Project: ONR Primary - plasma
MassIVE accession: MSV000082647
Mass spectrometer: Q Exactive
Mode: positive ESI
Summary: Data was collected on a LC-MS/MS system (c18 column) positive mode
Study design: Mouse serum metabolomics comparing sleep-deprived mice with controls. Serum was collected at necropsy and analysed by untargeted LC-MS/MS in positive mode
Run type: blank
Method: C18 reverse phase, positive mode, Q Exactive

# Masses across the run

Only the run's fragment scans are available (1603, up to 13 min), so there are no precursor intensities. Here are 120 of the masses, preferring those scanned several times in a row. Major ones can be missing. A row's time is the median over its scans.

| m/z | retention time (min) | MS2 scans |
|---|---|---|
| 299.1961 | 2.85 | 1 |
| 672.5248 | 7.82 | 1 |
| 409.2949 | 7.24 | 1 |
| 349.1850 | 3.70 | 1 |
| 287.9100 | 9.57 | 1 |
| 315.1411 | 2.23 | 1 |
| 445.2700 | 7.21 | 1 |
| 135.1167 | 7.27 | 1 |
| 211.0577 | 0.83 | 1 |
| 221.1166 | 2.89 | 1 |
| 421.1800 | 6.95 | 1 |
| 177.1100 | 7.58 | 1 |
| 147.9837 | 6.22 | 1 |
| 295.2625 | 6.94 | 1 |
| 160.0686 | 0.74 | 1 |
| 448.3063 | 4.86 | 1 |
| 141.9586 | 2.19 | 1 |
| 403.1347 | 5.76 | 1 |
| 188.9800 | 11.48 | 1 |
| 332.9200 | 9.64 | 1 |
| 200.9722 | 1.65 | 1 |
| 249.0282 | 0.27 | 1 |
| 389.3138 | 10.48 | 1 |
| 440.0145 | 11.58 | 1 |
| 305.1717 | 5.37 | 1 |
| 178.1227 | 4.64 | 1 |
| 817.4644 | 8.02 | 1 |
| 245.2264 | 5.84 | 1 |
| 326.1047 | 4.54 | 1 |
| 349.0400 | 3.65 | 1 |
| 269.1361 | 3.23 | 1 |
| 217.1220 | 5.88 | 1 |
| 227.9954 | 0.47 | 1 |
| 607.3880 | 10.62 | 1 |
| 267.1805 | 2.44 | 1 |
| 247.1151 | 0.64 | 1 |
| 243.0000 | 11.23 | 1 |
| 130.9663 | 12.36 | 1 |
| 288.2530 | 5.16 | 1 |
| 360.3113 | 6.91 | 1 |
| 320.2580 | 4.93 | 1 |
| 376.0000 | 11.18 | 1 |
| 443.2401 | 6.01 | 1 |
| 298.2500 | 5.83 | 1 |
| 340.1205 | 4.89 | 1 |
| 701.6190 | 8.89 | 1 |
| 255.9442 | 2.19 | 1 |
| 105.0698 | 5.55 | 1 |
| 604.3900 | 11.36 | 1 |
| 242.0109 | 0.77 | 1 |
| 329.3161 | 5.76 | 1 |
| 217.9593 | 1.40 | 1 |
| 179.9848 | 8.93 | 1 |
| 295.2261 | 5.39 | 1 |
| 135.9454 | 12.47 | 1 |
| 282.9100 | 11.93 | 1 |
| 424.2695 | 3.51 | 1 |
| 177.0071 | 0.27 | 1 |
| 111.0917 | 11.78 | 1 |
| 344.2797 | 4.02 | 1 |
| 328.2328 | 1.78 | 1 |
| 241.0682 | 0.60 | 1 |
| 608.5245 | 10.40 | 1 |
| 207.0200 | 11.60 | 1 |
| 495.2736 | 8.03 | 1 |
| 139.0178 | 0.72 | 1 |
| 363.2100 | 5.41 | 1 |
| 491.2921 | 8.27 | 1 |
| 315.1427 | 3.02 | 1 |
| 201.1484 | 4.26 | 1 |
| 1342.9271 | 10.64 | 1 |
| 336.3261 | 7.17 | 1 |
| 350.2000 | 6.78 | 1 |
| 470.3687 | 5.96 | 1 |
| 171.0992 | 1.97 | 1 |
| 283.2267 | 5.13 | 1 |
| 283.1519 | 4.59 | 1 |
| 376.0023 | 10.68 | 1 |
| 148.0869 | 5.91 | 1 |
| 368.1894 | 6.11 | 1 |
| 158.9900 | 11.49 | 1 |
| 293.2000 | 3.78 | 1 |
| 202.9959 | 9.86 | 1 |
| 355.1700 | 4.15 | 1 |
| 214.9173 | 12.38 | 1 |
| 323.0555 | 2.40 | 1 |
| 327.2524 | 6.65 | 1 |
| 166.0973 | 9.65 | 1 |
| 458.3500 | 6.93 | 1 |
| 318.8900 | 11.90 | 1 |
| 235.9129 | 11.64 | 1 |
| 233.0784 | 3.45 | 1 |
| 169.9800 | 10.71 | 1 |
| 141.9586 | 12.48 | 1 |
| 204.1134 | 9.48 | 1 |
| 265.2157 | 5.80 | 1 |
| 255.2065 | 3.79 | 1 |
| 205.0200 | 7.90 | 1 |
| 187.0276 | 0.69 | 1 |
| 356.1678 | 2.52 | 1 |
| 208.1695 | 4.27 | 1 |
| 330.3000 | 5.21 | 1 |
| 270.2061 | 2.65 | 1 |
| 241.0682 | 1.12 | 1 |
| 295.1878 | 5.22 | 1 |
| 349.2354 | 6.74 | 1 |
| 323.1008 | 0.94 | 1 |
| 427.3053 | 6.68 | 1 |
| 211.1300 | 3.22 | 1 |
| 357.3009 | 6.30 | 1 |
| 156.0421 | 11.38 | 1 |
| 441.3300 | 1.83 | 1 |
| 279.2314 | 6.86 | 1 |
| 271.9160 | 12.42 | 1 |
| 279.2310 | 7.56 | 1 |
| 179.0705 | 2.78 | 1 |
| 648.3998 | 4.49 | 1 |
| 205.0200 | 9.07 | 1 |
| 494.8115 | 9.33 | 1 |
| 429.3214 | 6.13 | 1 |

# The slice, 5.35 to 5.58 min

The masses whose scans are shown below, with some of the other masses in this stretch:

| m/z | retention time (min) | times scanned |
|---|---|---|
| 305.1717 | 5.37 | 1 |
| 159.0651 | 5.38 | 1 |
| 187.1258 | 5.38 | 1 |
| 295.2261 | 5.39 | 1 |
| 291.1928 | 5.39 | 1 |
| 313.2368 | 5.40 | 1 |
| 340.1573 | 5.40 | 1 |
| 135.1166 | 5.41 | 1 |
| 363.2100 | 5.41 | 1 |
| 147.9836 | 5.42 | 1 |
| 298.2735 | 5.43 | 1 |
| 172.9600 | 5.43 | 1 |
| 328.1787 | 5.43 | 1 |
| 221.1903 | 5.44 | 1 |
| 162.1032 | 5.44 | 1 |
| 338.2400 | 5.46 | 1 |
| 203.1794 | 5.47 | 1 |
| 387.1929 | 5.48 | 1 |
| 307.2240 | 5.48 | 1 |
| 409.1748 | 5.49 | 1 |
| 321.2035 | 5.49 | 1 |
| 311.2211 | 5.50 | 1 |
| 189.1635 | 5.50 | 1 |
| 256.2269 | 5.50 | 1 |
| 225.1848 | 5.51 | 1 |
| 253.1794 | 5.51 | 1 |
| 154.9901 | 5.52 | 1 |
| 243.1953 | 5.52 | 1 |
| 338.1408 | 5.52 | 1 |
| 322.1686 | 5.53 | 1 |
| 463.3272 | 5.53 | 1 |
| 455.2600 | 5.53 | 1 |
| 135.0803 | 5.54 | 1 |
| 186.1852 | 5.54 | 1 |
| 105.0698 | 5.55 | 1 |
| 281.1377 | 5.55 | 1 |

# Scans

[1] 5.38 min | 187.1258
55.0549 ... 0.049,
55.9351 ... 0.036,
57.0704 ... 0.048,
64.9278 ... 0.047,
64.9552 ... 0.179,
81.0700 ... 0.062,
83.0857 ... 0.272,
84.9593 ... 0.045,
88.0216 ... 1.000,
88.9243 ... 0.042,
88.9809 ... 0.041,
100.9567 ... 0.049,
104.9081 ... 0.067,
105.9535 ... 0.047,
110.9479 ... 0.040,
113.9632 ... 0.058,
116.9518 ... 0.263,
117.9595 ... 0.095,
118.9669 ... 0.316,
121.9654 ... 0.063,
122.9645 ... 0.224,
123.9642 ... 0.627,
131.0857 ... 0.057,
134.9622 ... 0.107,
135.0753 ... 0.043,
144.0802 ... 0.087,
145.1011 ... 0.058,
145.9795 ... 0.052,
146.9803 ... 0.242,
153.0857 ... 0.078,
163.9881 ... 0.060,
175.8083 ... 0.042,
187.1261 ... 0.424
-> Best ion formula, uncertain: C9H19N2S+. The call may need more than this one scan.

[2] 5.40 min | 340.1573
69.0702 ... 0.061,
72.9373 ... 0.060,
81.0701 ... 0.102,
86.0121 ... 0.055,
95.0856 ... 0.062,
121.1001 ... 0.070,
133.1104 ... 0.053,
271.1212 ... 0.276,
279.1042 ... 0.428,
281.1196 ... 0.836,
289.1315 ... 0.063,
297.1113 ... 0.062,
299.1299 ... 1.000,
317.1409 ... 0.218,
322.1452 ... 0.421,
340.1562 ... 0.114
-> Best ion formula, uncertain: C17H26NO4S+. The call may need more than this one scan.
Peak assignments:
  340.1562 precursor
  299.1299 C15H23O4S+ (loss of C2H3N)
  281.1196 C15H21O3S+ (loss of C2H5NO)
  279.1042 C15H19O3S+ (loss of C2H7NO)
  95.0856 C7H11+
  81.0701 C6H9+
  69.0702 C5H9+

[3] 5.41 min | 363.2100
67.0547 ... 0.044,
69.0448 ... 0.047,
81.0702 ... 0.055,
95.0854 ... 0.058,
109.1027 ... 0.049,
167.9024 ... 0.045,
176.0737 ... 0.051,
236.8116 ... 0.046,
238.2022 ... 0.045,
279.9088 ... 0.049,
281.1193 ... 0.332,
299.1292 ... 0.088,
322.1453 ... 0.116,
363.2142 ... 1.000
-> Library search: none. Formula: undetermined. Small ions: 95.0854 C7H11+, 81.0702 C6H9+, 69.0448 C3H5N2+, 67.0547 C5H7+.

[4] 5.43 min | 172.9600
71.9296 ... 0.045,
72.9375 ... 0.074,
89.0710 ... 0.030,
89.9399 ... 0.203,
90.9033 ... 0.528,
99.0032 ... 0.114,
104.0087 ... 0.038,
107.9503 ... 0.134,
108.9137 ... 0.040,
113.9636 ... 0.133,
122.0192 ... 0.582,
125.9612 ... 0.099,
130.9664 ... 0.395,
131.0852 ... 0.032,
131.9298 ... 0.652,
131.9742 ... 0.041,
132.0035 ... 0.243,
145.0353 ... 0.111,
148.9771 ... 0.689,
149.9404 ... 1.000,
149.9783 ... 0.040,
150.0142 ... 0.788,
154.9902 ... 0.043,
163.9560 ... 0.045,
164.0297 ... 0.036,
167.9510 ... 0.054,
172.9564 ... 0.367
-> Likely inorganic or metal-containing ion.

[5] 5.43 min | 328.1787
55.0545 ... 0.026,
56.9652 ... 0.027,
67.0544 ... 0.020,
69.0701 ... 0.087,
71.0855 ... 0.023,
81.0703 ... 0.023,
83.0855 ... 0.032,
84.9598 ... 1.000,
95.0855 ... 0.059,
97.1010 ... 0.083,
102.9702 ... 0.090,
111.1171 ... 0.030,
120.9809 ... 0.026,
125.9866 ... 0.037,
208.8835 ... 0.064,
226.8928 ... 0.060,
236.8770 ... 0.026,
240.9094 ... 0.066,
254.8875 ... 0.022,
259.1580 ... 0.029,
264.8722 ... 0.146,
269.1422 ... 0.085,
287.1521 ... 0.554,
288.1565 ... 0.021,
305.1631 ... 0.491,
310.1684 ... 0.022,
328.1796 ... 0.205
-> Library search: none. Formula: undetermined. Small ions: 97.1010 C7H13+, 95.0855 C7H11+, 69.0701 C5H9+.

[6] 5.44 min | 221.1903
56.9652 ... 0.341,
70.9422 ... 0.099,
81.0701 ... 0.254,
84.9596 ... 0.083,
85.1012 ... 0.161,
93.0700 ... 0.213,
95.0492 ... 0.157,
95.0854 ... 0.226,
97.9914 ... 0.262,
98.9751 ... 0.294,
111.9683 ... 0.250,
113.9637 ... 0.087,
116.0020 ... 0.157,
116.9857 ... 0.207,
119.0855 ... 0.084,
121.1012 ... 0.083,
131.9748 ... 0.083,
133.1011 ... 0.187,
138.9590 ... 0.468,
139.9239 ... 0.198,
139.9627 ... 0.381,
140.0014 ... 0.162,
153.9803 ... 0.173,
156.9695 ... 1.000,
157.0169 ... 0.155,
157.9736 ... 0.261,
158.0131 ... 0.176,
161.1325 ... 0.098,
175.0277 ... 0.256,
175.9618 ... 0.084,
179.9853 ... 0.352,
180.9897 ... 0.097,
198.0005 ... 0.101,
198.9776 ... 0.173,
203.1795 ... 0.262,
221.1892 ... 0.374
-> Likely formula C15H24O ([M+H]+, ion C15H25O+). Much of the strong signal is not assigned to this ion.

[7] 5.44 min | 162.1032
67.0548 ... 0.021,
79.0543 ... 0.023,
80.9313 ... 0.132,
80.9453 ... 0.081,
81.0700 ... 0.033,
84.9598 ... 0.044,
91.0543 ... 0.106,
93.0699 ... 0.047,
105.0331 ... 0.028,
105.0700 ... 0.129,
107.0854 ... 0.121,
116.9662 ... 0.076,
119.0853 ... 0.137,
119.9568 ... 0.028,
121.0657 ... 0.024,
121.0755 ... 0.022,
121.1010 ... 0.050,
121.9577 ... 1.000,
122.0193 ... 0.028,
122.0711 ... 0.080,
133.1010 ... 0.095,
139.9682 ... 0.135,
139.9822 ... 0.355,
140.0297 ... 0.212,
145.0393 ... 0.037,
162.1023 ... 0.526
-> Best ion formula, uncertain: C9H12N3+. The call may need more than this one scan. Much of the strong signal is not assigned to this ion.

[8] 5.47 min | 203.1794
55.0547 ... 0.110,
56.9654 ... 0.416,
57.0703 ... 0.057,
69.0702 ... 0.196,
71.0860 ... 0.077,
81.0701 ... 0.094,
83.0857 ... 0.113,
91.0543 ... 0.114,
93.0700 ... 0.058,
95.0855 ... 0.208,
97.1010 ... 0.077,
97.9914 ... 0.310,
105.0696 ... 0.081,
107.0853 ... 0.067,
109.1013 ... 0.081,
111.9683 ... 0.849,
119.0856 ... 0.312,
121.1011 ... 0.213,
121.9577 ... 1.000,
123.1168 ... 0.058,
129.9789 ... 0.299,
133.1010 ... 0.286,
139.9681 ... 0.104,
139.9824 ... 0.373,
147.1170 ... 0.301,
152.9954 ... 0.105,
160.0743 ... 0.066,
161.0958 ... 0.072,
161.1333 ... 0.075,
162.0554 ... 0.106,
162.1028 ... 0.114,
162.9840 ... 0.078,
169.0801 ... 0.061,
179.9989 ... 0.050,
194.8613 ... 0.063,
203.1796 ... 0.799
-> Elutes with scan 6, and together they fit one molecule, C15H24O, as [M+H]+ there and [M+H-H2O]+ here. So this ion is probably C15H23+.

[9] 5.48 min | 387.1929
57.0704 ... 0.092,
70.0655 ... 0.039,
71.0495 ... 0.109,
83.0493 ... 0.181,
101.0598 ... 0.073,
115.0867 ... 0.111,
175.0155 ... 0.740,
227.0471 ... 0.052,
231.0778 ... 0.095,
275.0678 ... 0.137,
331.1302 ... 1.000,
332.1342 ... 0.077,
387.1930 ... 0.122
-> Best ion formula, uncertain: C21H27N2O5+.
Peak assignments:
  387.1930 precursor
  331.1302 C17H19N2O5+ (loss of C4H8)
  275.0678 C13H11N2O5+
  231.0778 C12H11N2O3+
  115.0867 C5H11N2O+
  101.0598 C5H9O2+
  83.0493 C5H7O+
  71.0495 C4H7O+
  57.0704 C4H9+

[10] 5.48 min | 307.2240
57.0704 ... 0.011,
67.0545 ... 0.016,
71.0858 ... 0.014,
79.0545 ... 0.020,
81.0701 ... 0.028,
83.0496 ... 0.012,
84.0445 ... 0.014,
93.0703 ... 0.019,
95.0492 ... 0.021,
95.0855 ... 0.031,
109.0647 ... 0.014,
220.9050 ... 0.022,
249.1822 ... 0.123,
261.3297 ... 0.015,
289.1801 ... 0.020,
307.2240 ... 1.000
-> Best ion formula, uncertain: C17H32NaO3+. A better scan would help confirm this.
Peak assignments:
  307.2240 precursor
  249.1822 C14H26NaO2+ (loss of C3H6O)
  109.0647 C7H9O+
  95.0855 C7H11+
  95.0492 C6H7O+
  93.0703 C7H9+
  83.0496 C5H7O+
  81.0701 C6H9+
  79.0545 C6H7+
  71.0858 C5H11+
  67.0545 C5H7+
  57.0704 C4H9+

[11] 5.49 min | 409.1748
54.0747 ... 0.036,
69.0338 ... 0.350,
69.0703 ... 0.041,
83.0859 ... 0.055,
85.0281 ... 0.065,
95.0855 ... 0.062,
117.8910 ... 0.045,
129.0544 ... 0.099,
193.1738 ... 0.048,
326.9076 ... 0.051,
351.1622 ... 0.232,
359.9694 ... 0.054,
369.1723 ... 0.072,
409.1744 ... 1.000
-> Best ion formula, uncertain: C21H26N2NaO5+. Another ion of the same compound would help confirm this.
Peak assignments:
  409.1744 precursor
  129.0544 C6H9O3+
  95.0855 C7H11+
  85.0281 C4H5O2+
  83.0859 C6H11+
  69.0703 C5H9+
  69.0338 C4H5O+

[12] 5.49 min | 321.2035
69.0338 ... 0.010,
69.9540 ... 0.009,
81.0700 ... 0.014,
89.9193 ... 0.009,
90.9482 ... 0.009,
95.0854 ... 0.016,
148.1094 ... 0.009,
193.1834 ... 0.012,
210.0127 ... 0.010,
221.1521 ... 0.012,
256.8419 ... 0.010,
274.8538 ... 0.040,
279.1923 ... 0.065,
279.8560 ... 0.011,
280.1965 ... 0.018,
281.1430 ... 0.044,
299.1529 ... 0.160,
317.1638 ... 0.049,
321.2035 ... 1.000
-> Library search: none. Formula: undetermined. Precursor loses C2H2O to 279.1923. Small ions: 95.0854 C7H11+, 81.0700 C6H9+, 69.0338 C4H5O+.

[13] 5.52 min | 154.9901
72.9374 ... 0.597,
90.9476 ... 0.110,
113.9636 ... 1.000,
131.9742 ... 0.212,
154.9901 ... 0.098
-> Likely inorganic or metal-containing ion.

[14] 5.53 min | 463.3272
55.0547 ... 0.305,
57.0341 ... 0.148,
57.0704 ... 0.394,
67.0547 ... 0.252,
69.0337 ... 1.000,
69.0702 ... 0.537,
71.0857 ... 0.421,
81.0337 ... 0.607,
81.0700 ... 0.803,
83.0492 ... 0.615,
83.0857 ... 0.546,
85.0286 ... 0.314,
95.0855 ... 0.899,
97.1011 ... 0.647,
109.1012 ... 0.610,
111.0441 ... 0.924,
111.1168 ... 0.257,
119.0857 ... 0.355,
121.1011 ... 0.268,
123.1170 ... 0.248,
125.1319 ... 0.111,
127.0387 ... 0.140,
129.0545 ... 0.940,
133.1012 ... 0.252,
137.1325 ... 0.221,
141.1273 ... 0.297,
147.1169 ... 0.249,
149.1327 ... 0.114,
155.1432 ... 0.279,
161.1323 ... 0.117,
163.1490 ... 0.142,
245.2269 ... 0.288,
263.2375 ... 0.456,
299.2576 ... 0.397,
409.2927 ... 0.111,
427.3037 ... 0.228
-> Likely formula C24H46O8 ([M+H]+, ion C24H47O8+). Likely class: Fatty Acyls.
Peak assignments:
  427.3037 C24H43O6+ (loss of 2 H2O)
  409.2927 C24H41O5+ (loss of 3 H2O)
  299.2576 C18H35O3+
  245.2269 C18H29+
  163.1490 C12H19+
  161.1323 C12H17+
  155.1432 C10H19O+
  149.1327 C11H17+
  147.1169 C11H15+
  141.1273 C9H17O+
  137.1325 C10H17+
  133.1012 C10H13+
  129.0545 C6H9O3+
  127.0387 C6H7O3+
  125.1319 C9H17+
  123.1170 C9H15+
  121.1011 C9H13+
  119.0857 C9H11+
  111.1168 C8H15+
  111.0441 C6H7O2+
  109.1012 C8H13+
  97.1011 C7H13+
  95.0855 C7H11+
  85.0286 C4H5O2+
  83.0857 C6H11+
  83.0492 C5H7O+
  81.0700 C6H9+
  81.0337 C5H5O+
  71.0857 C5H11+
  69.0702 C5H9+
  69.0337 C4H5O+
  67.0547 C5H7+
  57.0704 C4H9+
  57.0341 C3H5O+
  55.0547 C4H7+
Candidates for C24H46O8 [M+H]+, with the chance of each:
  CCCCCCCCC1OC1CCCCCCCC(=O)OCC(O)C(O)C(O)C(O)CO, p=0.09
  CCCCCCCCC(O)C(O)CCCCCCCC(=O)OCC(O)C1OCC(O)C1O (in silico), p=0.07
  not listed, p=0.84

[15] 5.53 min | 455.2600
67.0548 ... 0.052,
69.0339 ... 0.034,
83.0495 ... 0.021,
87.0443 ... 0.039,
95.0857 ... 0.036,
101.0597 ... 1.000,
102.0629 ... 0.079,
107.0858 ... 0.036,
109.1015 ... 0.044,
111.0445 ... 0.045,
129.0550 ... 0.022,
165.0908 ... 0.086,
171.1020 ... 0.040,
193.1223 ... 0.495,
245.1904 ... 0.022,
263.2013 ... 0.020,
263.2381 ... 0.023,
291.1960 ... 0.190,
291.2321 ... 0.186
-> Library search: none. Ranked ion formulas (unconfirmed): C31H35O3+ 0.12. Small ions: 101.0597 C5H9O2+, 67.0548 C5H7+.

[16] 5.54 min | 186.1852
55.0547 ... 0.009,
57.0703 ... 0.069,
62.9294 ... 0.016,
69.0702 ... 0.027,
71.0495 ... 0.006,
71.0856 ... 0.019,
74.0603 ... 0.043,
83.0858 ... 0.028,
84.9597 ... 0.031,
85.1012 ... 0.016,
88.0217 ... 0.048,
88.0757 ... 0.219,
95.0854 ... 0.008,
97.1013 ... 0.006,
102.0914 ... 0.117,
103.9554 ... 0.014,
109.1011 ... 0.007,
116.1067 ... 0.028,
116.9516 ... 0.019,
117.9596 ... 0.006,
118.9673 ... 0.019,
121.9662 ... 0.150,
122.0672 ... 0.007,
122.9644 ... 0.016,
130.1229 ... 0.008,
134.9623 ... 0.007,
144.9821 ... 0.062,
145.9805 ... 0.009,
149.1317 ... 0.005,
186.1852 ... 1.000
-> Tentatively undecanamide, CCCCCCCCCCC(N)=O or a related isomer (C11H23NO, [M+H]+).
Peak assignments:
  186.1852 precursor
  116.1067 C6H14NO+ (loss of C5H10)
  102.0914 C5H12NO+ (loss of C6H12)
  88.0757 C4H10NO+ (loss of C7H14)
  85.1012 C6H13+
  83.0858 C6H11+
  74.0603 C3H8NO+
  71.0856 C5H11+
  69.0702 C5H9+
  57.0703 C4H9+
  55.0547 C4H7+

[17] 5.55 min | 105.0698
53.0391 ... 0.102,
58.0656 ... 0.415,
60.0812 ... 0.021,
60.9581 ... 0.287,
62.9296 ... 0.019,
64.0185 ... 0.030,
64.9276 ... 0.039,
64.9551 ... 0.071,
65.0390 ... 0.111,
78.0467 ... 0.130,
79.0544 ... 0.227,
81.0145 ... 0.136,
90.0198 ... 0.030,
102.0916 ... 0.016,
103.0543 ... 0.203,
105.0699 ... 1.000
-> Best ion formula, uncertain: C8H9+.

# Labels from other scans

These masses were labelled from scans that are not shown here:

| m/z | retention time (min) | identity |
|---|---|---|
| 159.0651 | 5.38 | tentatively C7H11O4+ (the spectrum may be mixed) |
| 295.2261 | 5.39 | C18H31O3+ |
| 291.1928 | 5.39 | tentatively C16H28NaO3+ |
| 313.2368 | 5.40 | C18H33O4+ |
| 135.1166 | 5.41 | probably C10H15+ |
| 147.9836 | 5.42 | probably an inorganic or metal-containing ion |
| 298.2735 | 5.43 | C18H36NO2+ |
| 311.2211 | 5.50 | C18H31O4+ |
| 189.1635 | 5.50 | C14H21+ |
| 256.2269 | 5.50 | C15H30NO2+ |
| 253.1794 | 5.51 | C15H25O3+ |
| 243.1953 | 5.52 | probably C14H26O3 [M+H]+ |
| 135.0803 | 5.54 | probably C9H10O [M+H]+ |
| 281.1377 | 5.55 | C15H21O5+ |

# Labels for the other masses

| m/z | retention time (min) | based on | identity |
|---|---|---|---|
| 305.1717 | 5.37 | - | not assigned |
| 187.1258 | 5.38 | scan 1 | tentatively C9H19N2S+ |
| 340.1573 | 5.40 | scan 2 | tentatively C17H26NO4S+ |
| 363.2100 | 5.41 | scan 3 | not assigned |
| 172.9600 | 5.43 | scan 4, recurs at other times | probably an inorganic or metal-containing ion (perhaps background, or a peak's tail) |
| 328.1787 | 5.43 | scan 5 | not assigned |
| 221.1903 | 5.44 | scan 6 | probably C15H24O [M+H]+ (the spectrum may be mixed) |
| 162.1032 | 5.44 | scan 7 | tentatively C9H12N3+ (the spectrum may be mixed) |
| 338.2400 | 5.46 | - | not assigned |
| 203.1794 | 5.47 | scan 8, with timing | probably [M+H-H2O]+ of the molecule that gives 221.1903 (C15H24O) |
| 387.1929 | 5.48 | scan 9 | tentatively C21H27N2O5+ |
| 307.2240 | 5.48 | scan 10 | tentatively C17H32NaO3+ |
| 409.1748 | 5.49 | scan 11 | tentatively C21H26N2NaO5+ |
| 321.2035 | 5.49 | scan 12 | not assigned |
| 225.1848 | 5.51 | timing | probably [M+H-H2O]+ of the molecule that gives 243.1953 (C14H26O3) |
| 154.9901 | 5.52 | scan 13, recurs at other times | probably an inorganic or metal-containing ion (perhaps background, or a peak's tail) |
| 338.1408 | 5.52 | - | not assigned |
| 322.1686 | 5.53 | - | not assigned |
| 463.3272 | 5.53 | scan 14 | probably C24H46O8 [M+H]+ |
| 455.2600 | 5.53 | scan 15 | not assigned |
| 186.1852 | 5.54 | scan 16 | tentatively undecanamide or an isomer, C11H23NO [M+H]+ |
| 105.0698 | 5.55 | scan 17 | tentatively C8H9+ |

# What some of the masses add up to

- At 5.44 min, 2 masses probably come from one molecule, C15H24O: 221.1903 [M+H]+ and 203.1794 [M+H-H2O]+.
- At 5.52 min, 2 masses probably come from one molecule, C14H26O3: 243.1953 [M+H]+ and 225.1848 [M+H-H2O]+.